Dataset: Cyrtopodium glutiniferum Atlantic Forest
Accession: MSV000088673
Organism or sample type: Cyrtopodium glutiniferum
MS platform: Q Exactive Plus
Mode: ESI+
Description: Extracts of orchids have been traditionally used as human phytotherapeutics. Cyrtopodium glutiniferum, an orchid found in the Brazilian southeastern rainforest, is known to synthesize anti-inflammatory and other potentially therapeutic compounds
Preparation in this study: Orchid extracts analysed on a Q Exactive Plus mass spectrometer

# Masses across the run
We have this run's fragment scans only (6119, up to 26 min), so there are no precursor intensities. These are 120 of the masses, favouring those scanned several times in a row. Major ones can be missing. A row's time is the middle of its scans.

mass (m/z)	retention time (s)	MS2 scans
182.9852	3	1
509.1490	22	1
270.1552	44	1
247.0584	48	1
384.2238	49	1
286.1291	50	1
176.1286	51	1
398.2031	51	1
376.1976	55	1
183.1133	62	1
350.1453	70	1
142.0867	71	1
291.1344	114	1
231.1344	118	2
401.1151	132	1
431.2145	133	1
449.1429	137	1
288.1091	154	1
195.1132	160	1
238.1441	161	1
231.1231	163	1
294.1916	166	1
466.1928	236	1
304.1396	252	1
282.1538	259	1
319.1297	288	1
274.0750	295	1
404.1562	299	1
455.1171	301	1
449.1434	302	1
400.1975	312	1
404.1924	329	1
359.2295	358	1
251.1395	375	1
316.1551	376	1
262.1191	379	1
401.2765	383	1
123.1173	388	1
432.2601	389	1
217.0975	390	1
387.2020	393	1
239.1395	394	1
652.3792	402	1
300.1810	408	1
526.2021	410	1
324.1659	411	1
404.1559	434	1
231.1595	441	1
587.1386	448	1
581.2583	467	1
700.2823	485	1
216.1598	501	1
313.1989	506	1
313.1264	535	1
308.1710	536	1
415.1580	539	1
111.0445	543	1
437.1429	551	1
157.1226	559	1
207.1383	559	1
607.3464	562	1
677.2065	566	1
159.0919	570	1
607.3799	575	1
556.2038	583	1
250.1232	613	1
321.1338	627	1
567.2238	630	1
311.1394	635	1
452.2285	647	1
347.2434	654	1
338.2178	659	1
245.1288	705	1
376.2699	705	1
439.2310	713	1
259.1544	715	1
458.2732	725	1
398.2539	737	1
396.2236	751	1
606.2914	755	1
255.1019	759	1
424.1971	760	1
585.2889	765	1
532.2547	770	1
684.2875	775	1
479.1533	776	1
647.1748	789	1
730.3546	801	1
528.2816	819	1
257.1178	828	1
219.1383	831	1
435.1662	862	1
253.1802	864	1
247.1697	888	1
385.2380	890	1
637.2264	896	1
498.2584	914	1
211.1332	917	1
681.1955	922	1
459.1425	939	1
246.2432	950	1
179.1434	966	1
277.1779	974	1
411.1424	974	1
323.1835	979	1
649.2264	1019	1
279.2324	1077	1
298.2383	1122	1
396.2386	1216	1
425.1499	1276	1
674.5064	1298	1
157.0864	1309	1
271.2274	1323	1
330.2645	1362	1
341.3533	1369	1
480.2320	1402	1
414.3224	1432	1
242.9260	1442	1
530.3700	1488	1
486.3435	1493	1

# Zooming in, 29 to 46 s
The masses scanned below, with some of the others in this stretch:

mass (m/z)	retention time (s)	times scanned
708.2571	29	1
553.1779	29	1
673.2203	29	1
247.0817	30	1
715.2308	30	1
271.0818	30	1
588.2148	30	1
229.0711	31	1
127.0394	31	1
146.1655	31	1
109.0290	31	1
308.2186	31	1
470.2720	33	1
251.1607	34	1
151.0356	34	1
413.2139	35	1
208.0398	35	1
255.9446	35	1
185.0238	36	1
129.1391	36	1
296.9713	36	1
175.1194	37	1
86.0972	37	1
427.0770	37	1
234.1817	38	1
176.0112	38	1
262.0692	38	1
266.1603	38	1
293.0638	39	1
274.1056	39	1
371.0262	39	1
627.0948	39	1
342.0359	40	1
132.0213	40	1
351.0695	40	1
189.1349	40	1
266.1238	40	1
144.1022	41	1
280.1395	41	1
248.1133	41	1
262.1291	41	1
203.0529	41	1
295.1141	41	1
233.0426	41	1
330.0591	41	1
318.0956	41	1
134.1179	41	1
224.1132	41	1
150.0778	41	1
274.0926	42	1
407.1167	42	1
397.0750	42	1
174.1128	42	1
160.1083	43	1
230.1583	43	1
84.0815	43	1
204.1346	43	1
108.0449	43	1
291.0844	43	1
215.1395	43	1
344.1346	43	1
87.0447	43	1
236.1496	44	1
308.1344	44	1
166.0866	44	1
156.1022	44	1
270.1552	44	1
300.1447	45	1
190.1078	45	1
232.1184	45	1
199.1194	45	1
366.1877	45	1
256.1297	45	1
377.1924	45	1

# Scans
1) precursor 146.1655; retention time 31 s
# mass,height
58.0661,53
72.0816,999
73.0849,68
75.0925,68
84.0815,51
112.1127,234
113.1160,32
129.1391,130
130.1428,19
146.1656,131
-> C7H19N3, seen as [M+H]+. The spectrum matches spermidine, NCCCCNCCCN (MSI level 2). Isomers are not excluded. Belongs to Organonitrogen compounds.
Annotated peaks:
- 146.1656 C7H20N3+ (precursor)
- 129.1391 C7H17N2+ (NH3 lost)
- 75.0925 C3H11N2+ (C4H9N lost)
- 72.0816 C4H10N+ (C3H10N2 lost)
- 58.0661 C3H8N+ (C4H12N2 lost)

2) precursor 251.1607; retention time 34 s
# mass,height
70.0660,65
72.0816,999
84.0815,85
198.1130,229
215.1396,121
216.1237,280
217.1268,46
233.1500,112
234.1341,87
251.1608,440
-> C10H23N2O5+; most likely C10H22N2O5 as [M+H]+. No structure assigned. (p = 1.00). Likely class: Organooxygen compounds.
Annotated peaks:
- 251.1608 C10H23N2O5+ (precursor)
- 234.1341 C10H20NO5+ (NH3 lost)
- 233.1500 C10H21N2O4+ (H2O lost)
- 216.1237 C10H18NO4+ (H2O + NH3 lost)
- 215.1396 C10H19N2O3+ (2 H2O lost)
- 198.1130 C10H16NO3+ (2 H2O + NH3 lost)
- 84.0815 C5H10N+ (C5H13NO5 lost)
- 72.0816 C4H10N+ (C6H13NO5 lost)
- 70.0660 C4H8N+ (C6H15NO5 lost)
Possible structures for C10H22N2O5 [M+H]+ (probability):
- 0.05 NCCCCNCC(=O)C(O)C(O)C(O)CO (in silico)
- 0.04 NCCCCNC1C(O)OC(CO)C(O)C1O (in silico)
- 0.04 NCCCCNCC1(O)OC(CO)C(O)C1O (in silico)
- 0.03 NCCCCNC(C=O)C(O)C(O)C(O)CO (in silico)
- 0.84 other

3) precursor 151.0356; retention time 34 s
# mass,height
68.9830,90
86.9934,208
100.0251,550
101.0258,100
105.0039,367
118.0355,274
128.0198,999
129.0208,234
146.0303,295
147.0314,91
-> Reads as magnesium adduct ion (MgC5H7N2O2+). (p = 0.79)

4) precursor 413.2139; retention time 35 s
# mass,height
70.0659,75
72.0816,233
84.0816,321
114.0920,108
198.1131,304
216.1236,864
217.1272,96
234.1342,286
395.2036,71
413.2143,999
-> C16H33N2O10+; most likely C16H32N2O10 as [M+H]+. No structure assigned. (p = 0.97). Likely class: Organooxygen compounds.
Annotated peaks:
- 413.2143 C16H33N2O10+ (precursor)
- 395.2036 C16H31N2O9+ (H2O lost)
- 234.1342 C10H20NO5+ (C6H13NO5 lost)
- 216.1236 C10H18NO4+ (C6H15NO6 lost)
- 198.1131 C10H16NO3+
- 114.0920 C6H12NO+
- 84.0816 C5H10N+
- 72.0816 C4H10N+
- 70.0659 C4H8N+

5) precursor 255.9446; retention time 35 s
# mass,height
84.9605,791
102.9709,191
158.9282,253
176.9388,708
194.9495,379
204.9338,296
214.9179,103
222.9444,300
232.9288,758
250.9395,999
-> Reads as inorganic or metal-containing ion. (p = 0.80)

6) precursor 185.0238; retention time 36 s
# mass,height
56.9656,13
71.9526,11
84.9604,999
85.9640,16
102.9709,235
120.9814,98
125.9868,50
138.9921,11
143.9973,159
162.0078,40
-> Reads as calcium adduct ion (CaC5H9N2O3+). (p = 0.93)

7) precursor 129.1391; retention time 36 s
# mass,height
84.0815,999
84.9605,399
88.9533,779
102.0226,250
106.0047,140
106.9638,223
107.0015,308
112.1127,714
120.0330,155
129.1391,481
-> Elutes with scan 1, and the two masses fit one molecule, C7H19N3, as [M+H]+ there and [M+H-NH3]+ here. That would make the ion C7H17N2+.

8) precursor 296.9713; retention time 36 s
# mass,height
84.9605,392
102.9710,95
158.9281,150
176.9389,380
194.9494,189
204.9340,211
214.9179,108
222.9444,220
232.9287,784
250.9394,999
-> Reads as inorganic or metal-containing ion. (p = 0.80)

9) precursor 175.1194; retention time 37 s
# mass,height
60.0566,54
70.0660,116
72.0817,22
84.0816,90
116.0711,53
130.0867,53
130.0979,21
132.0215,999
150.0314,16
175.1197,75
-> Tentative composition C6H15N4O2+. This spectrum alone may not be enough to confirm it. Much of the strong signal is not assigned to this ion.

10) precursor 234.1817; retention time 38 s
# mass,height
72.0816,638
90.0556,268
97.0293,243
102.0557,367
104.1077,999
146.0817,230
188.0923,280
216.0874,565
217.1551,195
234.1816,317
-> C10H24N3O3+; most likely C10H23N3O3 as [M+H]+. No structure assigned. This scan alone may not settle the call. (p = 0.92).
Annotated peaks:
- 234.1816 C10H24N3O3+ (precursor)
- 217.1551 C10H21N2O3+ (NH3 lost)
- 146.0817 C6H12NO3+ (C4H12N2 lost)
- 104.1077 C5H14NO+ (C5H10N2O2 lost)
- 102.0557 C4H8NO2+ (C6H16N2O lost)
- 97.0293 C5H5O2+
- 90.0556 C3H8NO2+ (C7H16N2O lost)
- 72.0816 C4H10N+ (C6H14N2O3 lost)
Possible structures for C10H23N3O3 [M+H]+ (probability):
- 0.15 NCCCCNCCCNC(=O)C(O)CO (in silico)
- 0.04 NCCCNCCCCNC(=O)C(O)CO (in silico)
- 0.81 other

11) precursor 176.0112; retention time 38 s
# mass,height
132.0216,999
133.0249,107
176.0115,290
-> Tentative composition C7H7KNO2+. Another ion of the same compound would help confirm this. (p = 0.89).
Annotated peaks:
- 176.0115 C7H7KNO2+ (precursor)
- 132.0216 C6H7KN+ (CO2 lost)

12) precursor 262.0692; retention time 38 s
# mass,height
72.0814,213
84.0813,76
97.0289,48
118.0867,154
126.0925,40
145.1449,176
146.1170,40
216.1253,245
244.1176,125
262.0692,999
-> Composition C8H17KNO6+; not identified further. Another ion of the same compound would help confirm this.

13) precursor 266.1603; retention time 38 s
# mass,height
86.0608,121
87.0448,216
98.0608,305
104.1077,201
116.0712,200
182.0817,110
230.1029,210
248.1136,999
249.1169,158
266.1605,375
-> Composition C11H24NO6+; not identified further.

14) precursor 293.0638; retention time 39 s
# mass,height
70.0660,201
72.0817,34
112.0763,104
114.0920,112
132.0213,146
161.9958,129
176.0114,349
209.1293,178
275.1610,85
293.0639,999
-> Small ions: 114.0920 C6H12NO+, 112.0763 C6H10NO+, 70.0660 C4H8N+.

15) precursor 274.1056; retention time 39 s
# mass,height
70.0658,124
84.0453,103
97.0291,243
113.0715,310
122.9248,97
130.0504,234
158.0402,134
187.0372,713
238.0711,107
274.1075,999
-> C10H21KNO5+; most likely C10H21NO5 as [M+K]+. No structure assigned. Another ion of the same compound would help confirm this. (p = 0.88).
Annotated peaks:
- 274.1075 C10H21KNO5+ (precursor)
- 187.0372 C6H12KO4+ (C4H9NO lost)
- 130.0504 C5H8NO3+
- 97.0291 C5H5O2+
- 84.0453 C4H6NO+
- 70.0658 C4H8N+

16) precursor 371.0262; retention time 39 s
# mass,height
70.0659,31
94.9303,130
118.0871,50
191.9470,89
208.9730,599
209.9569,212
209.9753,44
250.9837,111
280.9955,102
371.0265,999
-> Reads as inorganic or metal-containing ion. (p = 0.80)

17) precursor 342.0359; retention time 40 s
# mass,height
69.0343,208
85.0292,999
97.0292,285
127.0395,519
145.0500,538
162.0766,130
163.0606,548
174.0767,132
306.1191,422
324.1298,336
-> Small ions: 127.0395 C6H7O3+, 97.0292 C5H5O2+, 85.0292 C4H5O2+, 69.0343 C4H5O+. Formula candidates: C6H18NO11P2+ 0.39.

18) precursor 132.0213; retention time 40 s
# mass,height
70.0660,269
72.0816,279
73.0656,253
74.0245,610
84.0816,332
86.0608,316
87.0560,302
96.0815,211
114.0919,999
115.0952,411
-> Not annotated.

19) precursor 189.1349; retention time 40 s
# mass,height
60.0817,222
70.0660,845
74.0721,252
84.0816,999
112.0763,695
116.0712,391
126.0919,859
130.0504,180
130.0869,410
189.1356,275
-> Composition C7H17N4O2+; not identified further. (p = 1.00). Likely class: Carboxylic acids and derivatives.
Annotated peaks:
- 189.1356 C7H17N4O2+ (precursor)
- 130.0869 C6H12NO2+ (CH5N3 lost)
- 116.0712 C5H10NO2+ (C2H7N3 lost)
- 112.0763 C6H10NO+ (CH7N3O lost)
- 84.0816 C5H10N+ (C2H7N3O2 lost)
- 70.0660 C4H8N+ (C3H9N3O2 lost)
- 60.0817 C3H10N+ (C4H7N3O2 lost)

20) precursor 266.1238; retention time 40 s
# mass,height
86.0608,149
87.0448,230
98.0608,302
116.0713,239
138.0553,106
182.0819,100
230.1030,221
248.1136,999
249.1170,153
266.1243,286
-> C10H20NO7+; most likely C10H19NO7 as [M+H]+. No structure assigned. (p = 0.99). Likely class: Carboxylic acids and derivatives.
Annotated peaks:
- 266.1243 C10H20NO7+ (precursor)
- 248.1136 C10H18NO6+ (H2O lost)
- 230.1030 C10H16NO5+ (2 H2O lost)
- 182.0819 C9H12NO3+
- 138.0553 C7H8NO2+
- 116.0713 C5H10NO2+ (C5H10O5 lost)
- 98.0608 C5H8NO+ (C5H12O6 lost)
- 87.0448 C4H7O2+ (C6H13NO5 lost)
- 86.0608 C4H8NO+ (C6H12O6 lost)
Possible structures for C10H19NO7 [M+H]+ (probability):
- 0.27 1-[(3-carboxypropyl)amino]-1-deoxy-fructofuranose, O=C(O)CCCNCC1(O)OC(CO)C(O)C1O
- 0.09 O=C(O)CCCNCC1(O)OCC(O)C(O)C1O
- 0.06 O=C(O)CCCNC1C(O)OC(CO)C(O)C1O
- 0.04 O=C(O)CCCNCC(=O)C(O)C(O)C(O)CO
- 0.03 O=C(O)CCCNCC1OC(O)(CO)C(O)C1O
- 0.51 other

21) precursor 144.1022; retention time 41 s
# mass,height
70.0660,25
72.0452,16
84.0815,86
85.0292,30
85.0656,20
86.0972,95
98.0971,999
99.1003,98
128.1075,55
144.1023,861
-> Composition C7H14NO2+; not identified further. Possibly formed in the source. (p = 1.00).
Annotated peaks:
- 144.1023 C7H14NO2+ (precursor)
- 98.0971 C6H12N+ (CH2O2 lost)
- 86.0972 C5H12N+ (C2H2O2 lost)
- 84.0815 C5H10N+ (C2H4O2 lost)

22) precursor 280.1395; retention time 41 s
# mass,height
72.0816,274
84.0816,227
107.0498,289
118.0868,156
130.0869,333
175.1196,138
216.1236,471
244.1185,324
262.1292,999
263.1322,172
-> C11H22NO7+; most likely C11H21NO7 as [M+H]+. No structure assigned. (p = 0.97). Likely class: Carboxylic acids and derivatives.
Annotated peaks:
- 262.1292 C11H20NO6+ (H2O lost)
- 244.1185 C11H18NO5+ (2 H2O lost)
- 216.1236 C10H18NO4+ (CH2O2 + H2O lost)
- 130.0869 C6H12NO2+ (C5H10O5 lost)
- 118.0868 C5H12NO2+ (C6H10O5 lost)
- 107.0498 C7H7O+
- 84.0816 C5H10N+ (C6H12O7 lost)
- 72.0816 C4H10N+
Possible structures for C11H21NO7 [M+H]+ (probability):
- 0.15 N-(1-Deoxy-1-fructosyl)valine, CC(C)C(NCC1(O)OC(CO)C(O)C1O)C(=O)O
- 0.08 CC(C)C(NCC(=O)C(O)C(O)C(O)CO)C(=O)O
- 0.07 N-(1-deoxy-fructopyranos-1-yl)-valine betaine, CC(C)C(NCC1(O)OCC(O)C(O)C1O)C(=O)O
- 0.70 other

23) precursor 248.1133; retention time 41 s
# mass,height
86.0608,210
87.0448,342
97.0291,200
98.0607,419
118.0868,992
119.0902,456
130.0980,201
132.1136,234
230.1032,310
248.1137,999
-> Appears at about the same time as scan 20, and the two masses fit one molecule, C10H19NO7, as [M+H]+ there and [M+H-H2O]+ here. The ion is then C10H18NO6+.
Annotated peaks:
- 248.1137 C10H18NO6+ (precursor)
- 230.1032 C10H16NO5+ (H2O lost)
- 118.0868 C5H12NO2+ (C5H6O4 lost)
- 98.0607 C5H8NO+ (C5H10O5 lost)
- 97.0291 C5H5O2+ (C5H13NO4 lost)
- 87.0448 C4H7O2+ (C6H11NO4 lost)
- 86.0608 C4H8NO+ (C6H10O5 lost)

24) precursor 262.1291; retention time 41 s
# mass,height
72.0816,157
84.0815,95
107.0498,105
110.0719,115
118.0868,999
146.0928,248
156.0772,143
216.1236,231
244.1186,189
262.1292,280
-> Elutes with scan 22, and together they fit one molecule, C11H21NO7, as [M+H]+ there and [M+H-H2O]+ here. The ion is then C11H20NO6+.
Annotated peaks:
- 262.1292 C11H20NO6+ (precursor)
- 244.1186 C11H18NO5+ (H2O lost)
- 216.1236 C10H18NO4+ (CH2O2 lost)
- 118.0868 C5H12NO2+ (C6H8O4 lost)
- 107.0498 C7H7O+
- 84.0815 C5H10N+ (C6H10O6 lost)
- 72.0816 C4H10N+ (C7H10O6 lost)

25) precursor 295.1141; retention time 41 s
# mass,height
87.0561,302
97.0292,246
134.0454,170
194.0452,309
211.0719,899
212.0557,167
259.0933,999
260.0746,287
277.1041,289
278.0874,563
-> C10H19N2O8+; most likely C10H18N2O8 as [M+H]+. No structure assigned. (p = 0.99).
Annotated peaks:
- 277.1041 C10H17N2O7+ (H2O lost)
- 259.0933 C10H15N2O6+ (2 H2O lost)
- 212.0557 C9H10NO5+
- 211.0719 C9H11N2O4+
- 194.0452 C9H8NO4+
- 134.0454 C4H8NO4+ (C6H11NO4 lost)
- 97.0292 C5H5O2+ (C5H14N2O6 lost)
- 87.0561 C3H7N2O+
Possible structures for C10H18N2O8 [M+H]+ (probability):
- 0.19 Fructose-asparagine, NC(=O)CC(NCC(=O)C(O)C(O)C(O)CO)C(=O)O
- 0.03 NC(=O)CC(NC(C=O)C(O)C(O)C(O)CO)C(=O)O (in silico)
- 0.78 other

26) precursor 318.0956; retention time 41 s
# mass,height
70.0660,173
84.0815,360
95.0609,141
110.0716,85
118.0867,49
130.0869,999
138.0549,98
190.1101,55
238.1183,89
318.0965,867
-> Comes out with scan 22, and together they fit one molecule, C11H21NO7, as [M+H]+ there and [M+K]+ here. That would make the ion C11H21KNO7+.
Annotated peaks:
- 318.0965 C11H21KNO7+ (precursor)
- 138.0549 C7H8NO2+
- 130.0869 C6H12NO2+ (C5H9KO5 lost)
- 118.0867 C5H12NO2+
- 84.0815 C5H10N+
- 70.0660 C4H8N+

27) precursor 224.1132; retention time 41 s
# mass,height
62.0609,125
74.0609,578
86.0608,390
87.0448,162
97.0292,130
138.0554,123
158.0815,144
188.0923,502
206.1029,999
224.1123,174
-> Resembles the [M+H]+ spectrum of a known compound (CC(NC(C=O)C(O)C(O)C(O)CO)C(O)O, m/z 254.1234); the precursor differs by -CH2O. Likely C8H17NO6, observed as [M+H]+. The formula is firmer than the structure.
Annotated peaks:
- 224.1123 C8H18NO6+ (precursor)
- 206.1029 C8H16NO5+ (H2O lost)
- 188.0923 C8H14NO4+ (2 H2O lost)
- 158.0815 C7H12NO3+
- 97.0292 C5H5O2+
- 86.0608 C4H8NO+ (C4H10O5 lost)
- 74.0609 C3H8NO+ (C5H10O5 lost)
- 62.0609 C2H8NO+ (C6H10O5 lost)

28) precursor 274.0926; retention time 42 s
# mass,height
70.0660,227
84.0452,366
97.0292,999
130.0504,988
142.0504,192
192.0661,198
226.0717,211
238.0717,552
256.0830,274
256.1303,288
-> Composition C11H16NO7+; not identified further. (p = 0.99). Likely class: Carboxylic acids and derivatives.
Annotated peaks:
- 256.0830 C11H14NO6+ (H2O lost)
- 238.0717 C11H12NO5+ (2 H2O lost)
- 226.0717 C10H12NO5+ (CH4O2 lost)
- 192.0661 C10H10NO3+
- 142.0504 C6H8NO3+ (C5H8O4 lost)
- 130.0504 C5H8NO3+ (C6H8O4 lost)
- 97.0292 C5H5O2+ (C6H11NO5 lost)
- 84.0452 C4H6NO+ (C7H10O6 lost)
- 70.0660 C4H8N+
Possible structures for C11H17NO8 [M+H-H2O]+ (probability):
- 0.12 N-Fructosyl pyroglutamate, O=C(O)C1CCC(=O)N1CC1(O)OC(CO)C(O)C1O
- 0.07 O=C(O)C1CCC(=O)N1CC1(O)OCC(O)C(O)C1O
- 0.04 O=C(CN1C(=O)CCC1C(=O)O)C(O)C(O)C(O)CO
- 0.77 other

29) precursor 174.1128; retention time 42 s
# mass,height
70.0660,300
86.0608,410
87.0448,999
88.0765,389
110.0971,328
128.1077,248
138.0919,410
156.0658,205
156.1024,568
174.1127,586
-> C8H16NO3+; most likely C8H15NO3 as [M+H]+. No structure assigned. (p = 0.90).
Annotated peaks:
- 174.1127 C8H16NO3+ (precursor)
- 156.1024 C8H14NO2+ (H2O lost)
- 138.0919 C8H12NO+ (2 H2O lost)
- 128.1077 C7H14NO+ (CH2O2 lost)
- 110.0971 C7H12N+ (CH2O2 + H2O lost)
- 88.0765 C4H10NO+ (C4H6O2 lost)
- 87.0448 C4H7O2+ (C4H9NO lost)
- 86.0608 C4H8NO+ (C4H8O2 lost)
- 70.0660 C4H8N+ (C4H8O3 lost)

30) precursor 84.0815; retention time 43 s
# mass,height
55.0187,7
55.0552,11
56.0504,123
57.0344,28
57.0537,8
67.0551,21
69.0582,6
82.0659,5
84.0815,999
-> Composition C5H10N+; not identified further. (p = 0.91).
Annotated peaks:
- 84.0815 C5H10N+ (precursor)
- 67.0551 C5H7+ (NH3 lost)
- 56.0504 C3H6N+ (C2H4 lost)
- 55.0552 C4H7+ (CH3N lost)
Possible structures for C5H9N [M+H]+ (probability):
- 0.16 Pentanenitrile, CCCCC#N
- 0.04 2-methyl-3-methylideneazetidine, C=C1CNC1C
- 0.80 other

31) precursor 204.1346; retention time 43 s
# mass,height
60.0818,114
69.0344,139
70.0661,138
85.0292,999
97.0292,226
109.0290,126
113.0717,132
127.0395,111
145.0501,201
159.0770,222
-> Level 4: C8H18N3O3+.
Annotated peaks:
- 159.0770 C6H11N2O3+ (C2H7N lost)
- 113.0717 C5H9N2O+ (C3H9NO2 lost)
- 109.0290 C6H5O2+
- 97.0292 C5H5O2+
- 85.0292 C4H5O2+ (C4H13N3O lost)
- 70.0661 C4H8N+ (C4H10N2O3 lost)
- 69.0344 C4H5O+ (C4H13N3O2 lost)
- 60.0818 C3H10N+ (C5H8N2O3 lost)

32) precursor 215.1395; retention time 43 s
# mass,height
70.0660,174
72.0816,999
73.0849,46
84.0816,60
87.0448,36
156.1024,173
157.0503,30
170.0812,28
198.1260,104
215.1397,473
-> C10H19N2O3+; most likely C10H18N2O3 as [M+H]+. No structure assigned. (p = 0.94). Likely class: Carboxylic acids and derivatives.
Annotated peaks:
- 215.1397 C10H19N2O3+ (precursor)
- 156.1024 C8H14NO2+ (C2H5NO lost)
- 84.0816 C5H10N+ (C5H9NO3 lost)
- 72.0816 C4H10N+ (C6H9NO3 lost)
- 70.0660 C4H8N+ (C6H11NO3 lost)

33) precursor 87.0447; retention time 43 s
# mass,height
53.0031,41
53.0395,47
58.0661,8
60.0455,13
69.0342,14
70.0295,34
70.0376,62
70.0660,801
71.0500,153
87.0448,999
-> Small ions: 71.0500 C4H7O+.

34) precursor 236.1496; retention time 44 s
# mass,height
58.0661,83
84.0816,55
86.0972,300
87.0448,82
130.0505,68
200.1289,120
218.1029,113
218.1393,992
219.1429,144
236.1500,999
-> Elutes with scan 15, and the two masses fit one molecule, C10H21NO5, as [M+K]+ there and [M+H]+ here. So this ion is probably C10H22NO5+.
Annotated peaks:
- 236.1500 C10H22NO5+ (precursor)
- 218.1393 C10H20NO4+ (H2O lost)
- 200.1289 C10H18NO3+ (2 H2O lost)
- 87.0448 C4H7O2+ (C6H15NO3 lost)
- 86.0972 C5H12N+ (C5H10O5 lost)
- 84.0816 C5H10N+ (C5H12O5 lost)
- 58.0661 C3H8N+ (C7H14O5 lost)

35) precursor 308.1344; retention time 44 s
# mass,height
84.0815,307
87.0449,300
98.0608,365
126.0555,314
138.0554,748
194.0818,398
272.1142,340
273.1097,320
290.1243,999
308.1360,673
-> Composition C12H22NO8+; not identified further. (p = 0.99).
Annotated peaks:
- 308.1360 C12H22NO8+ (precursor)
- 290.1243 C12H20NO7+ (H2O lost)
- 272.1142 C12H18NO6+ (2 H2O lost)
- 194.0818 C10H12NO3+
- 138.0554 C7H8NO2+
- 126.0555 C6H8NO2+ (C6H14O6 lost)
- 98.0608 C5H8NO+
- 87.0449 C4H7O2+
- 84.0815 C5H10N+

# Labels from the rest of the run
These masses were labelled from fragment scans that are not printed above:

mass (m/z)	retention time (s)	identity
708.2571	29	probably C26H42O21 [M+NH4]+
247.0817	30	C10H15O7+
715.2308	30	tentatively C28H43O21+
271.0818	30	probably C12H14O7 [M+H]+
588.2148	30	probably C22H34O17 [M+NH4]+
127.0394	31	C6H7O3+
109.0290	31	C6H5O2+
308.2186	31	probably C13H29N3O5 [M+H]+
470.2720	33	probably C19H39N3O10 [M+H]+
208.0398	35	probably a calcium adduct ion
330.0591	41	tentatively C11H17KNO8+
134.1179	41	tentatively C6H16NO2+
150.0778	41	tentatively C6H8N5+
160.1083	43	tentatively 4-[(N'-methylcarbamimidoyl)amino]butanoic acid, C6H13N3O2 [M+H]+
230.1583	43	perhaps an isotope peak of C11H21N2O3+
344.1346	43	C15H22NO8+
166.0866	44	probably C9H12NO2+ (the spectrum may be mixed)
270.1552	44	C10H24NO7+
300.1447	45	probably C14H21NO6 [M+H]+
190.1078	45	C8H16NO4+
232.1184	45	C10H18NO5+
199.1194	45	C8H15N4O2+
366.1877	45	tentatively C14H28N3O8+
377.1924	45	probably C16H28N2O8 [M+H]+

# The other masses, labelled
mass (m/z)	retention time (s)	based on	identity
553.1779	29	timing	probably [M+H-H2O]+ of the molecule that gives 588.2148 (C22H34O17)
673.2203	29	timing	probably [M+H-H2O]+ of the molecule that gives 708.2571 (C26H42O21)
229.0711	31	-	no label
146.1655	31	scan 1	putatively spermidine, C7H19N3 [M+H]+
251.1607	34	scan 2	probably C10H22N2O5 [M+H]+
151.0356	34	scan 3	probably a magnesium adduct ion
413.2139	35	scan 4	probably C16H32N2O10 [M+H]+
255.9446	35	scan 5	probably an inorganic or metal-containing ion
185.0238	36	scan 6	probably a calcium adduct ion
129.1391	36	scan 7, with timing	probably [M+H-NH3]+ of the molecule that gives 146.1655 (putatively spermidine)
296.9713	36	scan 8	probably an inorganic or metal-containing ion
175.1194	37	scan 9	tentatively C6H15N4O2+ (the spectrum may be mixed)
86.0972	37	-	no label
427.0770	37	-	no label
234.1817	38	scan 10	probably C10H23N3O3 [M+H]+
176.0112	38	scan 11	tentatively C7H7KNO2+
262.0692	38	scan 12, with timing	probably [M+K]+ of the molecule that gives 224.1132 (C8H17NO6)
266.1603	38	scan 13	probably C11H24NO6+
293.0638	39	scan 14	no label
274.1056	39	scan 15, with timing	probably [M+K]+ of the molecule that gives 236.1496 (C10H21NO5)
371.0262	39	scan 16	probably an inorganic or metal-containing ion
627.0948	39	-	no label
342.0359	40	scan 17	no label
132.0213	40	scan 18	no label
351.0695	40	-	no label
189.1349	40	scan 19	C7H17N4O2+
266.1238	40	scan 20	probably C10H19NO7 [M+H]+
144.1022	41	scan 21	C7H14NO2+
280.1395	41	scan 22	probably C11H21NO7 [M+H]+
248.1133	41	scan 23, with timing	probably [M+H-H2O]+ of the molecule that gives 266.1238 (C10H19NO7)
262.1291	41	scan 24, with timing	probably [M+H-H2O]+ of the molecule that gives 280.1395 (C11H21NO7)
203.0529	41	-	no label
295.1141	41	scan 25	probably C10H18N2O8 [M+H]+
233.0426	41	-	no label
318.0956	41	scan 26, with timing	probably [M+K]+ of the molecule that gives 280.1395 (C11H21NO7)
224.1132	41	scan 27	probably C8H17NO6 [M+H]+
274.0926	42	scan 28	C11H16NO7+
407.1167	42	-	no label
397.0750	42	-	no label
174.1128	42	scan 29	probably C8H15NO3 [M+H]+
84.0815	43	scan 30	C5H10N+
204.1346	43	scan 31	C8H18N3O3+
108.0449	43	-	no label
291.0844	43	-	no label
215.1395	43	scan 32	probably C10H18N2O3 [M+H]+
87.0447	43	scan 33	no label
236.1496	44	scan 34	probably C10H21NO5 [M+H]+
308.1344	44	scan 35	C12H22NO8+
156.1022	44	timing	probably [M+H-H2O]+ of the molecule that gives 174.1128 (C8H15NO3)
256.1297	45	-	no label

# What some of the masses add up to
- At 29 s, 2 masses probably come from one molecule, C26H42O21: 708.2571 [M+NH4]+ and 673.2203 [M+H-H2O]+.
- At 30 s, 2 masses probably come from one molecule, C22H34O17: 588.2148 [M+NH4]+ and 553.1779 [M+H-H2O]+.
- At 31 s, 2 masses probably come from one molecule, putatively spermidine (C7H19N3): 146.1655 [M+H]+ and 129.1391 [M+H-NH3]+.
- At 40 s, 2 masses probably come from one molecule, C10H19NO7: 266.1238 [M+H]+ and 248.1133 [M+H-H2O]+.
- At 41 s, 3 masses probably come from one molecule, C11H21NO7: 280.1395 [M+H]+, 318.0956 [M+K]+ and 262.1291 [M+H-H2O]+.
- At 41 s, 2 masses probably come from one molecule, C8H17NO6: 224.1132 [M+H]+ and 262.0692 [M+K]+.
- At 42 s, 2 masses probably come from one molecule, C8H15NO3: 174.1128 [M+H]+ and 156.1022 [M+H-H2O]+.
- At 44 s, 2 masses probably come from one molecule, C10H21NO5: 236.1496 [M+H]+ and 274.1056 [M+K]+.